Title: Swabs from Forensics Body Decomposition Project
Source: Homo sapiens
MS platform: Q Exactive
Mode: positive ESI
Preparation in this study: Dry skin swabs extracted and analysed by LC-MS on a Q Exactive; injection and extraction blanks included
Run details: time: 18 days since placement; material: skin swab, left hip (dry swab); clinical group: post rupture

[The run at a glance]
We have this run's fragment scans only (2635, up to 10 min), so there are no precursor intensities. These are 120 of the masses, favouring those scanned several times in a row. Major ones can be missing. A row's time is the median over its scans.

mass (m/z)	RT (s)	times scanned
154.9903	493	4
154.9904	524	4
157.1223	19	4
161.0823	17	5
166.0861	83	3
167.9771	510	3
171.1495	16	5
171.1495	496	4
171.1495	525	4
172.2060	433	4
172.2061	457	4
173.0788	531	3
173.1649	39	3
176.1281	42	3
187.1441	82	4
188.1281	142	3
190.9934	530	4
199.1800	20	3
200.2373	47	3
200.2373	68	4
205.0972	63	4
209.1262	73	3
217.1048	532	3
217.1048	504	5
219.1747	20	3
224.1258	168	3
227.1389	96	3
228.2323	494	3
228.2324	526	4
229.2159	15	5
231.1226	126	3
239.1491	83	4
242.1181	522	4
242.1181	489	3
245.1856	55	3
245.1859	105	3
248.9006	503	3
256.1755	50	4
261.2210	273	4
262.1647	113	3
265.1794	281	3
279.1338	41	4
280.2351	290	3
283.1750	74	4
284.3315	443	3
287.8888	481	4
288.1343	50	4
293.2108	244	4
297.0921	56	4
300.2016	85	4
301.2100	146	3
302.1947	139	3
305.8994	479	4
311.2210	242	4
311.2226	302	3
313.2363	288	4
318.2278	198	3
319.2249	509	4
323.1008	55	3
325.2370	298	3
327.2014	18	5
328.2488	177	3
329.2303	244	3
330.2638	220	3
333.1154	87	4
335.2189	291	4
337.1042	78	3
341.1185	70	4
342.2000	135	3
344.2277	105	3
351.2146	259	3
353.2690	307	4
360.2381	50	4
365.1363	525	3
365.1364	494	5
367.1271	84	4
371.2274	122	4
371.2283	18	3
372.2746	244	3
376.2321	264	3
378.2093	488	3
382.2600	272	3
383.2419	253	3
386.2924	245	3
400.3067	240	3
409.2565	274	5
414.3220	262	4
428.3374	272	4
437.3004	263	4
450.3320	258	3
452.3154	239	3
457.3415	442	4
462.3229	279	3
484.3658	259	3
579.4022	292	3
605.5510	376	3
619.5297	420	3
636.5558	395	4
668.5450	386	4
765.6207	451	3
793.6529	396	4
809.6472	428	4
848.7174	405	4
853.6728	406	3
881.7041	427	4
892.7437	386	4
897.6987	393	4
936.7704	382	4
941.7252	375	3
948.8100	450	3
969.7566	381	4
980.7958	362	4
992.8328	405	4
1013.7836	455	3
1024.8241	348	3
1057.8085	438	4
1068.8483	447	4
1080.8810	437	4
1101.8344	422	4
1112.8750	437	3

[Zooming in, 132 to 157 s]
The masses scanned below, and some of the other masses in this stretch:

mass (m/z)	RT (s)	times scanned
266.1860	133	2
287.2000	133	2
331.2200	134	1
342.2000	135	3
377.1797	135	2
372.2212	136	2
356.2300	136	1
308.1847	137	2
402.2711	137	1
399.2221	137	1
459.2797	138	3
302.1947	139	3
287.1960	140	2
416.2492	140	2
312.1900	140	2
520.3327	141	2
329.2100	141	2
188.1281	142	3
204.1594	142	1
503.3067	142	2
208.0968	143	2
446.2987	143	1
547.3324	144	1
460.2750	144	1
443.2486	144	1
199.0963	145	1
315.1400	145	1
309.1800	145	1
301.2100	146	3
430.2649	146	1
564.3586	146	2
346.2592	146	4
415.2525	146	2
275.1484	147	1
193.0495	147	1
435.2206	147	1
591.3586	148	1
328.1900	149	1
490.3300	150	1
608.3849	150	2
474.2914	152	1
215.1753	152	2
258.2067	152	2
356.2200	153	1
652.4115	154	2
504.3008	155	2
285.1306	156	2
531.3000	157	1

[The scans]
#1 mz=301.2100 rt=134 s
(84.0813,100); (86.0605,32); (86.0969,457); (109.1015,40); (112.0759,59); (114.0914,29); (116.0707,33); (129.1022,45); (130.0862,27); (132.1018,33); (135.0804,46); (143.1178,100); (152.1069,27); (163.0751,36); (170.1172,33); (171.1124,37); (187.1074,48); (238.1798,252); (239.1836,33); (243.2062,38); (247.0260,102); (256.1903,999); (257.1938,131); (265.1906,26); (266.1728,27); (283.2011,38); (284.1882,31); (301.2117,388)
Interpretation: Tentative composition C15H29N2O4+.
Peaks: m/z 84.0813 C5H10N+ | m/z 86.0969 C5H12N+ | m/z 109.1015 C8H13+ | m/z 112.0759 C6H10NO+ | m/z 129.1022 C6H13N2O+ | m/z 135.0804 C9H11O+ | m/z 143.1178 C7H15N2O+ | m/z 187.1074 C8H15N2O3+ | m/z 238.1798 C14H24NO2+ loss of CH5NO2 | m/z 256.1903 C14H26NO3+ loss of CH3NO | m/z 301.2117 C15H29N2O4+ precursor

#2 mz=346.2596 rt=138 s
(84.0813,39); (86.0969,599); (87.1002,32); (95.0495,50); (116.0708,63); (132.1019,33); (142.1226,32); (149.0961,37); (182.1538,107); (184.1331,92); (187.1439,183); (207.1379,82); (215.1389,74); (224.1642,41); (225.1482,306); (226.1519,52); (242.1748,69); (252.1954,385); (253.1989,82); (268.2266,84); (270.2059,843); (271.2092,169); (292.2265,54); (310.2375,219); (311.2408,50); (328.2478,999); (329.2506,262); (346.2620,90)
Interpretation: Ion C18H36NO5+, likely [M+H]+ of C18H35NO5; structure open. This scan alone may not settle the call.
Peaks: m/z 86.0969 C5H12N+ | m/z 95.0495 C6H7O+ | m/z 116.0708 C5H10NO2+ | m/z 182.1538 C11H20NO+ | m/z 184.1331 C10H18NO2+ | m/z 242.1748 C13H24NO3+ | m/z 252.1954 C15H26NO2+ | m/z 268.2266 C16H30NO2+ loss of C2H6O3 | m/z 270.2059 C15H28NO3+ loss of C3H8O2 | m/z 292.2265 C18H30NO2+ loss of 3 H2O | m/z 310.2375 C18H32NO3+ loss of 2 H2O | m/z 328.2478 C18H34NO4+ loss of H2O | m/z 346.2620 C18H36NO5+ precursor

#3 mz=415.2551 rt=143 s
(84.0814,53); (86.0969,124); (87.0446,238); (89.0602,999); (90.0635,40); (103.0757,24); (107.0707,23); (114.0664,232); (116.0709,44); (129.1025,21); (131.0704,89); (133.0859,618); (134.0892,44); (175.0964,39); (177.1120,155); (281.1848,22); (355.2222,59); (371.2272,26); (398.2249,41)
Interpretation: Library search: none. Candidate ion formulas, none certain: C19H35N4O6+, score 0.80. The first would be C19H34N4O6 as [M+H]+. If C19H35N4O6+: fragment formulas: 355.2222 C18H31N2O5+, 177.1120 C8H17O4+, 133.0859 C6H13O3+, 131.0704 C6H11O3+, 114.0664 C4H8N3O+, 89.0602 C4H9O2+, 87.0446 C4H7O2+, 86.0969 C5H12N+, 84.0814 C5H10N+.

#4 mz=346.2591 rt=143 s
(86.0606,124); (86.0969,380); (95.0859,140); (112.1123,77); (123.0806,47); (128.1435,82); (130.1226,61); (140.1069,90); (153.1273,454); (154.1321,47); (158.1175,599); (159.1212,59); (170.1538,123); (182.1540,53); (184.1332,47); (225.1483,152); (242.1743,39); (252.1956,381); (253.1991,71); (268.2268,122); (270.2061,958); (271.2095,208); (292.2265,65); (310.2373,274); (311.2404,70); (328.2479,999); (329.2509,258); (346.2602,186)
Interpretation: Ion C18H36NO5+, likely [M+H]+ of C18H35NO5; structure open.
Peaks: m/z 86.0606 C4H8NO+ | m/z 86.0969 C5H12N+ | m/z 95.0859 C7H11+ | m/z 112.1123 C7H14N+ | m/z 123.0806 C8H11O+ | m/z 128.1435 C8H18N+ | m/z 130.1226 C7H16NO+ | m/z 140.1069 C8H14NO+ | m/z 153.1273 C10H17O+ | m/z 158.1175 C8H16NO2+ | m/z 170.1538 C10H20NO+ | m/z 182.1540 C11H20NO+ | m/z 184.1332 C10H18NO2+ | m/z 252.1956 C15H26NO2+ | m/z 268.2268 C16H30NO2+ loss of C2H6O3 | m/z 270.2061 C15H28NO3+ loss of C3H8O2 | m/z 292.2265 C18H30NO2+ loss of 3 H2O | m/z 310.2373 C18H32NO3+ loss of 2 H2O | m/z 328.2479 C18H34NO4+ loss of H2O | m/z 346.2602 C18H36NO5+ precursor
Structure candidates for C18H35NO5 [M+H]+, most likely first: CC1CCCC(C)(O)CCCN(C)C(C)C(O)C(C)(O)COC1=O: 6% | CC1CNC(C)C(O)C(C)(O)COC(=O)C(C)CCCC(C)(O)C1: 3% | CCC1OC(=O)C(C)CCCC(C)(O)CCCNC(C)C(O)C1O: 3% | not listed: 88%

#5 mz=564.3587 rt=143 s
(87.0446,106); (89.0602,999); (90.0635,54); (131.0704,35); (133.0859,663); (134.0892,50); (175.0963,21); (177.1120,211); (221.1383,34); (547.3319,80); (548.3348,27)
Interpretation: Putatively dodecaethylene glycol (C24H50O13, [M+NH4]+): OCCOCCOCCOCCOCCOCCOCCOCCOCCOCCOCCOCCO.
Peaks: m/z 87.0446 C4H7O2+ | m/z 89.0602 C4H9O2+ (*CCOCCO) | m/z 131.0704 C6H11O3+ | m/z 133.0859 C6H13O3+ (*CCOCCOCCO) | m/z 175.0963 C8H15O4+ | m/z 177.1120 C8H17O4+ (*CCOCCOCCOCCO) | m/z 221.1383 C10H21O5+ (*CCOCCOCCOCCOCCO) | m/z 547.3319 C24H51O13+ loss of NH3

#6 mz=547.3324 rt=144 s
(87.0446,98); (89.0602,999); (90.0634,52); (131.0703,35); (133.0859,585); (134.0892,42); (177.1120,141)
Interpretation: Appears at about the same time as scan 5, and together they fit one molecule, C24H50O13, as [M+NH4]+ there and [M+H]+ here. Likely dodecaethylene glycol, OCCOCCOCCOCCOCCOCCOCCOCCOCCOCCOCCOCCO (C24H50O13, [M+H]+). Class: Organooxygen compounds.
Peaks: m/z 87.0446 C4H7O2+ | m/z 89.0602 C4H9O2+ (*CCOCCO) | m/z 133.0859 C6H13O3+ (*CCOCCOCCO) | m/z 177.1120 C8H17O4+ (*CCOCCOCCOCCO)
Structure candidates for C24H50O13 [M+H]+, most likely first: dodecaethylene glycol, OCCOCCOCCOCCOCCOCCOCCOCCOCCOCCOCCOCCO: 84% | not listed: 16%

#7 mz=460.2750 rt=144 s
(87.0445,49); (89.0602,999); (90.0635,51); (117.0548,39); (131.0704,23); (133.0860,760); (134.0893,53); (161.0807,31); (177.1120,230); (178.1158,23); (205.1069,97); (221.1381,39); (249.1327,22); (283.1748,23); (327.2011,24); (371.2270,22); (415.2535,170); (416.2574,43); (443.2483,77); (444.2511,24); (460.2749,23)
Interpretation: Ion C19H42NO11+, likely [M+NH4]+ of C19H38O11; structure open. Class: Carboxylic acids and derivatives.
Peaks: m/z 87.0445 C4H7O2+ | m/z 89.0602 C4H9O2+ | m/z 133.0860 C6H13O3+ | m/z 177.1120 C8H17O4+ | m/z 205.1069 C9H17O5+ | m/z 415.2535 C18H39O10+ loss of CH3NO | m/z 443.2483 C19H39O11+ loss of NH3 | m/z 460.2749 C19H42NO11+ precursor
Structure candidates for C19H38O11 [M+NH4]+, most likely first: O=COCCOCCOCCOCCOCCOCCOCCOCCOCCO (in silico): 18% | O=C(O)CCOCCOCCOCCOCCOCCOCCOCCOCCO: 12% | not listed: 70%

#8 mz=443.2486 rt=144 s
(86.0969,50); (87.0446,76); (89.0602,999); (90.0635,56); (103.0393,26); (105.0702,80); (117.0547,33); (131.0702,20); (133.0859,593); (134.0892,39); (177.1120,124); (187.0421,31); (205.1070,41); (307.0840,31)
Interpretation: Elutes with scan 7, and the two masses fit one molecule, C19H38O11, as [M+NH4]+ there and [M+H]+ here. So this ion is probably C19H39O11+.
Peaks: m/z 87.0446 C4H7O2+ | m/z 89.0602 C4H9O2+ | m/z 105.0702 C8H9+ | m/z 133.0859 C6H13O3+ | m/z 177.1120 C8H17O4+ | m/z 205.1070 C9H17O5+
Structure candidates for C19H38O11 [M+H]+, most likely first: O=C(O)CCOCCOCCOCCOCCOCCOCCOCCOCCO: 17% | O=COCCOCCOCCOCCOCCOCCOCCOCCOCCO (in silico): 14% | COC(=O)COCCOCCOCCOCCOCCOCCOCCOCCO: 3% | not listed: 66%

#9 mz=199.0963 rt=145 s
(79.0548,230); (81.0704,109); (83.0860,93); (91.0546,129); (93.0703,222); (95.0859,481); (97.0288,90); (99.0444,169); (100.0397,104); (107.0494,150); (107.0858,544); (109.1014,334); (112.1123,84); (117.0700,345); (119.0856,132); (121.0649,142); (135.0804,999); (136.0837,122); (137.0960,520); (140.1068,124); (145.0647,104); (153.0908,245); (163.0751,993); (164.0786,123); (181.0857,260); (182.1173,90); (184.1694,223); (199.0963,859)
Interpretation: Ion C10H15O4+, likely [M+H]+ of C10H14O4; structure open.
Peaks: m/z 79.0548 C6H7+ | m/z 81.0704 C6H9+ | m/z 83.0860 C6H11+ | m/z 91.0546 C7H7+ | m/z 93.0703 C7H9+ | m/z 95.0859 C7H11+ | m/z 97.0288 C5H5O2+ | m/z 99.0444 C5H7O2+ | m/z 107.0494 C7H7O+ loss of C3H8O3 | m/z 107.0858 C8H11+ loss of C2H4O4 | m/z 109.1014 C8H13+ loss of C2H2O4 | m/z 117.0700 C9H9+ | m/z 119.0856 C9H11+ loss of CH4O4 | m/z 121.0649 C8H9O+ loss of C2H6O3 | m/z 135.0804 C9H11O+ loss of CH2O2 + H2O | m/z 137.0960 C9H13O+ loss of CH2O3 | m/z 145.0647 C10H9O+ loss of 3 H2O | m/z 153.0908 C9H13O2+ loss of CH2O2 | m/z 163.0751 C10H11O2+ loss of 2 H2O | m/z 181.0857 C10H13O3+ loss of H2O | m/z 199.0963 C10H15O4+ precursor

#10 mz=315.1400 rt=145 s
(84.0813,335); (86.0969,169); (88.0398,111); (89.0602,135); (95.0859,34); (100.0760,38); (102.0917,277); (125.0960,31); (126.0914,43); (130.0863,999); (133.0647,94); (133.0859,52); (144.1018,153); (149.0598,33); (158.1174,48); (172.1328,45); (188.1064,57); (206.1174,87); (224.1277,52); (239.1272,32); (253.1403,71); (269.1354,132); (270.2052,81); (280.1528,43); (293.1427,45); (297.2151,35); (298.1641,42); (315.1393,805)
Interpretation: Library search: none. No confident formula. Neutral losses: CH2O2 to 269.1354. Fragments with one fitting formula: 102.0917 C5H12NO+, 89.0602 C4H9O2+, 88.0398 C3H6NO2+, 86.0969 C5H12N+, 84.0813 C5H10N+. Possible markers: 86.0969 (leucine or isoleucine immonium), 84.0813 (lysine or pipecolate immonium).

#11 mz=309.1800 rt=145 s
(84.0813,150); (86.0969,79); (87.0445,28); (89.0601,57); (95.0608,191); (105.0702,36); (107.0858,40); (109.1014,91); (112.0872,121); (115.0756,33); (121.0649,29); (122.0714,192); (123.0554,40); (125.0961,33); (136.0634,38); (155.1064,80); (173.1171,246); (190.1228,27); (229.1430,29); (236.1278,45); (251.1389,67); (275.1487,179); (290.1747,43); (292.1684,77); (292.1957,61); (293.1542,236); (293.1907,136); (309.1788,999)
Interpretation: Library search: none. No confident formula. Fragments with one fitting formula: 125.0961 C8H13O+, 123.0554 C6H7N2O+, 122.0714 C6H8N3+, 121.0649 C8H9O+, 115.0756 C6H11O2+, 112.0872 C5H10N3+, 109.1014 C8H13+, 107.0858 C8H11+, 105.0702 C8H9+, 95.0608 C5H7N2+, 89.0601 C4H9O2+, 87.0445 C4H7O2+, 86.0969 C5H12N+, 84.0813 C5H10N+. Possible markers: 89.0601 (polyethylene glycol unit), 86.0969 (leucine or isoleucine immonium), 84.0813 (lysine or pipecolate immonium).

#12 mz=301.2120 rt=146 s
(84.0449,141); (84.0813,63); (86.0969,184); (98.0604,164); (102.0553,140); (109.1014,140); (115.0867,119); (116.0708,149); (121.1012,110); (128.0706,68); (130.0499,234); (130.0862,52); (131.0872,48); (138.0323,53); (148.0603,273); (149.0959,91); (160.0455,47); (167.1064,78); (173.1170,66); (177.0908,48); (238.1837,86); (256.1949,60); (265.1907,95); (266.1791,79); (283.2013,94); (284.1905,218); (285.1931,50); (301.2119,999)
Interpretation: Ion C15H29N2O4+, likely [M+H]+ of C15H28N2O4; structure open.
Peaks: m/z 84.0449 C4H6NO+ | m/z 84.0813 C5H10N+ | m/z 86.0969 C5H12N+ | m/z 98.0604 C5H8NO+ | m/z 102.0553 C4H8NO2+ | m/z 109.1014 C8H13+ | m/z 115.0867 C5H11N2O+ | m/z 116.0708 C5H10NO2+ | m/z 128.0706 C6H10NO2+ | m/z 130.0499 C5H8NO3+ | m/z 130.0862 C6H12NO2+ | m/z 138.0323 C7H6O3+• | m/z 148.0603 C5H10NO4+ | m/z 149.0959 C10H13O+ | m/z 167.1064 C10H15O2+ | m/z 173.1170 C9H17O3+ | m/z 265.1907 C15H25N2O2+ loss of 2 H2O | m/z 283.2013 C15H27N2O3+ loss of H2O | m/z 301.2119 C15H29N2O4+ precursor

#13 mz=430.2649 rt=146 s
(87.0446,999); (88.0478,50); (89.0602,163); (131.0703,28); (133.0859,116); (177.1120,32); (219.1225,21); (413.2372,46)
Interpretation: Ion C18H40NO10+, likely [M+NH4]+ of C18H36O10; structure open.
Peaks: m/z 87.0446 C4H7O2+ | m/z 89.0602 C4H9O2+ | m/z 133.0859 C6H13O3+ | m/z 413.2372 C18H37O10+ loss of NH3
Structure candidates for C18H36O10 [M+NH4]+, most likely first: CC(=O)OCCOCCOCCOCCOCCOCCOCCOCCO (in silico): 19% | OCCOCCOCCOC=COCCOCCOCCOCCOCCO: 4% | not listed: 77%

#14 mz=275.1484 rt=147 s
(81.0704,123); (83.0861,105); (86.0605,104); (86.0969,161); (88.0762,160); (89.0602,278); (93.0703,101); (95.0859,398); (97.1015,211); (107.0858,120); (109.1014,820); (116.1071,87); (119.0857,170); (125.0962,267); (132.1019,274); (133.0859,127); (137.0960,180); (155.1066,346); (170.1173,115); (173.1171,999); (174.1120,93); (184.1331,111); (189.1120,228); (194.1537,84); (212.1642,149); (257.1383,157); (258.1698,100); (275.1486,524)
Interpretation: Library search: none. No confident formula. Neutral losses: H2O to 257.1383, C6H12O6 to 95.0859. Fragments with one fitting formula: 125.0962 C8H13O+, 119.0857 C9H11+, 116.1071 C6H14NO+, 109.1014 C8H13+, 107.0858 C8H11+, 97.1015 C7H13+, 95.0859 C7H11+, 93.0703 C7H9+, 89.0602 C4H9O2+, 88.0762 C4H10NO+, 86.0969 C5H12N+, 86.0605 C4H8NO+, 83.0861 C6H11+, 81.0704 C6H9+. Possible markers: 89.0602 (polyethylene glycol unit), 86.0969 (leucine or isoleucine immonium).

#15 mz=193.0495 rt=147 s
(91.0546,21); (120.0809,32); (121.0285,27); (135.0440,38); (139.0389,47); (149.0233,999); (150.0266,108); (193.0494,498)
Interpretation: Ion formula C10H9O4+; adduct and structure open.
Peaks: m/z 139.0389 C7H7O3+ loss of C3H2O | m/z 149.0233 C8H5O3+ loss of C2H4O | m/z 193.0494 C10H9O4+ precursor

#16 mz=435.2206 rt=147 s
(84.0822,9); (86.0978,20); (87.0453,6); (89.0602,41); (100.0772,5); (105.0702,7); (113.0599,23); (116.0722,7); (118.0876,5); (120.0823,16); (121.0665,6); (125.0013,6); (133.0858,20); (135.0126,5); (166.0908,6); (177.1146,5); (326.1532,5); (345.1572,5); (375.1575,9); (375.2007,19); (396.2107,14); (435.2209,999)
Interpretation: Elutes with scan 13, and the two masses fit one molecule, C18H36O10, as [M+NH4]+ there and [M+Na]+ here. Without that clue: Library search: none. No confident formula. Neutral losses: C2H4O2 to 375.2007. Fragments with one fitting formula: 113.0599 C6H9O2+, 105.0702 C8H9+, 89.0602 C4H9O2+. Possible markers: 89.0602 (polyethylene glycol unit).

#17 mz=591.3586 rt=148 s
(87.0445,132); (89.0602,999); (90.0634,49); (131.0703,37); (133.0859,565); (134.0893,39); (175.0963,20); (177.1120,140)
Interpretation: Putatively HO-PEG13-OH (C26H54O14, [M+H]+): OCCOCCOCCOCCOCCOCCOCCOCCOCCOCCOCCOCCOCCO Stereochemistry is not determined.
Peaks: m/z 87.0445 C4H7O2+ | m/z 89.0602 C4H9O2+ (*CCOCCO) | m/z 131.0703 C6H11O3+ | m/z 133.0859 C6H13O3+ (*CCOCCOCCO) | m/z 175.0963 C8H15O4+ | m/z 177.1120 C8H17O4+ (*CCOCCOCCOCCO)

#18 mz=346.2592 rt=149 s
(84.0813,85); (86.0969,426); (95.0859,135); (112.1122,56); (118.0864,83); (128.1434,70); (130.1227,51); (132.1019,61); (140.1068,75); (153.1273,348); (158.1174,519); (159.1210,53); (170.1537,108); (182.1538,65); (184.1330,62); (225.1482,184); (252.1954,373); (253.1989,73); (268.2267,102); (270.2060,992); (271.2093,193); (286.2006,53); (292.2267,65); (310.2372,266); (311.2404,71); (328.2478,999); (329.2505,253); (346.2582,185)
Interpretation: Ion C18H36NO5+, likely [M+H]+ of C18H35NO5; structure open.
Peaks: m/z 84.0813 C5H10N+ | m/z 86.0969 C5H12N+ | m/z 95.0859 C7H11+ | m/z 112.1122 C7H14N+ | m/z 118.0864 C5H12NO2+ | m/z 128.1434 C8H18N+ | m/z 130.1227 C7H16NO+ | m/z 132.1019 C6H14NO2+ | m/z 140.1068 C8H14NO+ | m/z 153.1273 C10H17O+ | m/z 158.1174 C8H16NO2+ | m/z 170.1537 C10H20NO+ | m/z 182.1538 C11H20NO+ | m/z 184.1330 C10H18NO2+ | m/z 252.1954 C15H26NO2+ | m/z 268.2267 C16H30NO2+ loss of C2H6O3 | m/z 270.2060 C15H28NO3+ loss of C3H8O2 | m/z 286.2006 C15H28NO4+ loss of C3H8O | m/z 292.2267 C18H30NO2+ loss of 3 H2O | m/z 310.2372 C18H32NO3+ loss of 2 H2O | m/z 328.2478 C18H34NO4+ loss of H2O | m/z 346.2582 C18H36NO5+ precursor
Structure candidates for C18H35NO5 [M+H]+, most likely first: CC1CCCC(C)(O)CCCN(C)C(C)C(O)C(C)(O)COC1=O: 6% | CC1CNC(C)C(O)C(C)(O)COC(=O)C(C)CCCC(C)(O)C1: 3% | CCC1OC(=O)C(C)CCCC(C)(O)CCCNC(C)C(O)C1O: 3% | not listed: 88%

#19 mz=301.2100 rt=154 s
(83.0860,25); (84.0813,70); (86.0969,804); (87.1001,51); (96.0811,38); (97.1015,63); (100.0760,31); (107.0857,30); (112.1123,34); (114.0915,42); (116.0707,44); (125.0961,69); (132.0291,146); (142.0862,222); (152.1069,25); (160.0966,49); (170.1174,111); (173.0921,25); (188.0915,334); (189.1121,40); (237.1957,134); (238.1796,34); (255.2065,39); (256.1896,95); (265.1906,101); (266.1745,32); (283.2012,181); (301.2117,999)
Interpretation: Tentative composition C15H29N2O4+.
Peaks: m/z 84.0813 C5H10N+ | m/z 86.0969 C5H12N+ | m/z 96.0811 C6H10N+ | m/z 97.1015 C7H13+ | m/z 112.1123 C7H14N+ | m/z 114.0915 C6H12NO+ | m/z 116.0707 C5H10NO2+ | m/z 125.0961 C8H13O+ | m/z 132.0291 C4H6NO4+ | m/z 142.0862 C7H12NO2+ | m/z 160.0966 C7H14NO3+ | m/z 170.1174 C9H16NO2+ | m/z 188.0915 C8H14NO4+ | m/z 189.1121 C9H17O4+ | m/z 237.1957 C14H25N2O+ loss of CH2O2 + H2O | m/z 238.1796 C14H24NO2+ loss of CH5NO2 | m/z 255.2065 C14H27N2O2+ loss of CH2O2 | m/z 265.1906 C15H25N2O2+ loss of 2 H2O | m/z 283.2012 C15H27N2O3+ loss of H2O | m/z 301.2117 C15H29N2O4+ precursor

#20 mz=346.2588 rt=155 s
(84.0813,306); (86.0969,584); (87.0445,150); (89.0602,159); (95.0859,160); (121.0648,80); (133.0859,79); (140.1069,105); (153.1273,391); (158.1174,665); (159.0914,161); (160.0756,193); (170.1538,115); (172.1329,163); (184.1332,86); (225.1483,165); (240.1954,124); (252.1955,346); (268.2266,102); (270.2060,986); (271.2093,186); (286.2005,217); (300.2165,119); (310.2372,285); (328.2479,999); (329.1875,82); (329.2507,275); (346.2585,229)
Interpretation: Ion C18H36NO5+, likely [M+H]+ of C18H35NO5; structure open.
Peaks: m/z 84.0813 C5H10N+ | m/z 86.0969 C5H12N+ | m/z 87.0445 C4H7O2+ | m/z 95.0859 C7H11+ | m/z 121.0648 C8H9O+ | m/z 140.1069 C8H14NO+ | m/z 153.1273 C10H17O+ | m/z 158.1174 C8H16NO2+ | m/z 160.0756 C10H10NO+ | m/z 170.1538 C10H20NO+ | m/z 172.1329 C9H18NO2+ | m/z 184.1332 C10H18NO2+ | m/z 240.1954 C14H26NO2+ | m/z 252.1955 C15H26NO2+ | m/z 268.2266 C16H30NO2+ loss of C2H6O3 | m/z 270.2060 C15H28NO3+ loss of C3H8O2 | m/z 286.2005 C15H28NO4+ loss of C3H8O | m/z 300.2165 C16H30NO4+ loss of C2H6O | m/z 310.2372 C18H32NO3+ loss of 2 H2O | m/z 328.2479 C18H34NO4+ loss of H2O | m/z 346.2585 C18H36NO5+ precursor
Structure candidates for C18H35NO5 [M+H]+, most likely first: CC1CCCC(C)(O)CCCN(C)C(C)C(O)C(C)(O)COC1=O: 6% | CC1CNC(C)C(O)C(C)(O)COC(=O)C(C)CCCC(C)(O)C1: 3% | CCC1OC(=O)C(C)CCCC(C)(O)CCCNC(C)C(O)C1O: 3% | not listed: 88%

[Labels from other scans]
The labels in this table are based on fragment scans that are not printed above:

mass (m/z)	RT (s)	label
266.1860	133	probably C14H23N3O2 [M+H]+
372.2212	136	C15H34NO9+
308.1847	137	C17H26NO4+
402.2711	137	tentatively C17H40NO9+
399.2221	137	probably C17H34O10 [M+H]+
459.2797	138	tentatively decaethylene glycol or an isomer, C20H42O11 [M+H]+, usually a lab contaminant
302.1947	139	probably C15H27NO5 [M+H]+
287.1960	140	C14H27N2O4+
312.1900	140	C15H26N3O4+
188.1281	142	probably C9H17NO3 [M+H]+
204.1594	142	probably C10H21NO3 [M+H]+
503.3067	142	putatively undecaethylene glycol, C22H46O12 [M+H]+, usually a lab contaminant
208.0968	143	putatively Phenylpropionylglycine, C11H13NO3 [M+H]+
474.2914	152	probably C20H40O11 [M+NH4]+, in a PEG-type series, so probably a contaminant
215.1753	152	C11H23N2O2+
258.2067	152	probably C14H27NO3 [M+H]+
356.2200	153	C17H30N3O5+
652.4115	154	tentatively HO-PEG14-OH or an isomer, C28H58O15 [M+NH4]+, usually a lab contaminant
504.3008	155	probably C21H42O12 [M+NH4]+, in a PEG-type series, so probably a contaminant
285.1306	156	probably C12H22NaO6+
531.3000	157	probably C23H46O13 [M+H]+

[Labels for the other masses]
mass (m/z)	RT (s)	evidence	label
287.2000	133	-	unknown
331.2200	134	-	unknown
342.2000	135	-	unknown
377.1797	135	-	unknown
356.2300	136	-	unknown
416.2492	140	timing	probably [M+NH4]+ of the molecule that gives 399.2221 (C17H34O10)
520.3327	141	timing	probably [M+NH4]+ of the molecule that gives 503.3067 (putatively undecaethylene glycol), usually a lab contaminant
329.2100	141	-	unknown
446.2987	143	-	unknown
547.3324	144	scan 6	likely dodecaethylene glycol, C24H50O13 [M+H]+, usually a lab contaminant
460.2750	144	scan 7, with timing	probably [M+NH4]+ of the molecule that gives 443.2486 (C19H38O11)
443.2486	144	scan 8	probably C19H38O11 [M+H]+
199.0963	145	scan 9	probably C10H14O4 [M+H]+
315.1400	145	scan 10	unknown
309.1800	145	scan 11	unknown
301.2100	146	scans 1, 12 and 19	probably C15H28N2O4 [M+H]+
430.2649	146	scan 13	probably C18H36O10 [M+NH4]+, in a PEG-type series, so probably a contaminant
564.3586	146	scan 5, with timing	probably [M+NH4]+ of the molecule that gives 547.3324 (likely dodecaethylene glycol), usually a lab contaminant
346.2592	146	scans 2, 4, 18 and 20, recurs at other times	probably C18H35NO5 [M+H]+ (perhaps background, or a peak's tail)
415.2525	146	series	likely a PEG-type polymer or detergent, in a series 44.026 Da apart in neutral mass
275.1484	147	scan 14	unknown
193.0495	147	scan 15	C10H9O4+
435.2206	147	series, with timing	probably [M+Na]+ of the molecule that gives 430.2649 (C18H36O10), in a PEG-type series, so probably a contaminant
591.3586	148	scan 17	putatively HO-PEG13-OH, C26H54O14 [M+H]+, usually a lab contaminant
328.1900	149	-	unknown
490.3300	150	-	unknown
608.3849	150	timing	probably [M+NH4]+ of the molecule that gives 591.3586 (putatively HO-PEG13-OH), usually a lab contaminant

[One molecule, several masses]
- At 137 s, 2 masses probably come from one molecule, C17H34O10: 399.2221 [M+H]+ and 416.2492 [M+NH4]+.
- At 142 s, 2 masses probably come from one molecule, putatively undecaethylene glycol (C22H46O12), usually a lab contaminant: 503.3067 [M+H]+ and 520.3327 [M+NH4]+.
- At 144 s, 2 masses probably come from one molecule, likely dodecaethylene glycol (C24H50O13), usually a lab contaminant: 547.3324 [M+H]+ and 564.3586 [M+NH4]+.
- At 144 s, 2 masses probably come from one molecule, C19H38O11: 443.2486 [M+H]+ and 460.2750 [M+NH4]+.
- At 146 s, 2 masses probably come from one molecule, C18H36O10, in a PEG-type series, so probably a contaminant: 430.2649 [M+NH4]+ and 435.2206 [M+Na]+.
- At 148 s, 2 masses probably come from one molecule, putatively HO-PEG13-OH (C26H54O14), usually a lab contaminant: 591.3586 [M+H]+ and 608.3849 [M+NH4]+.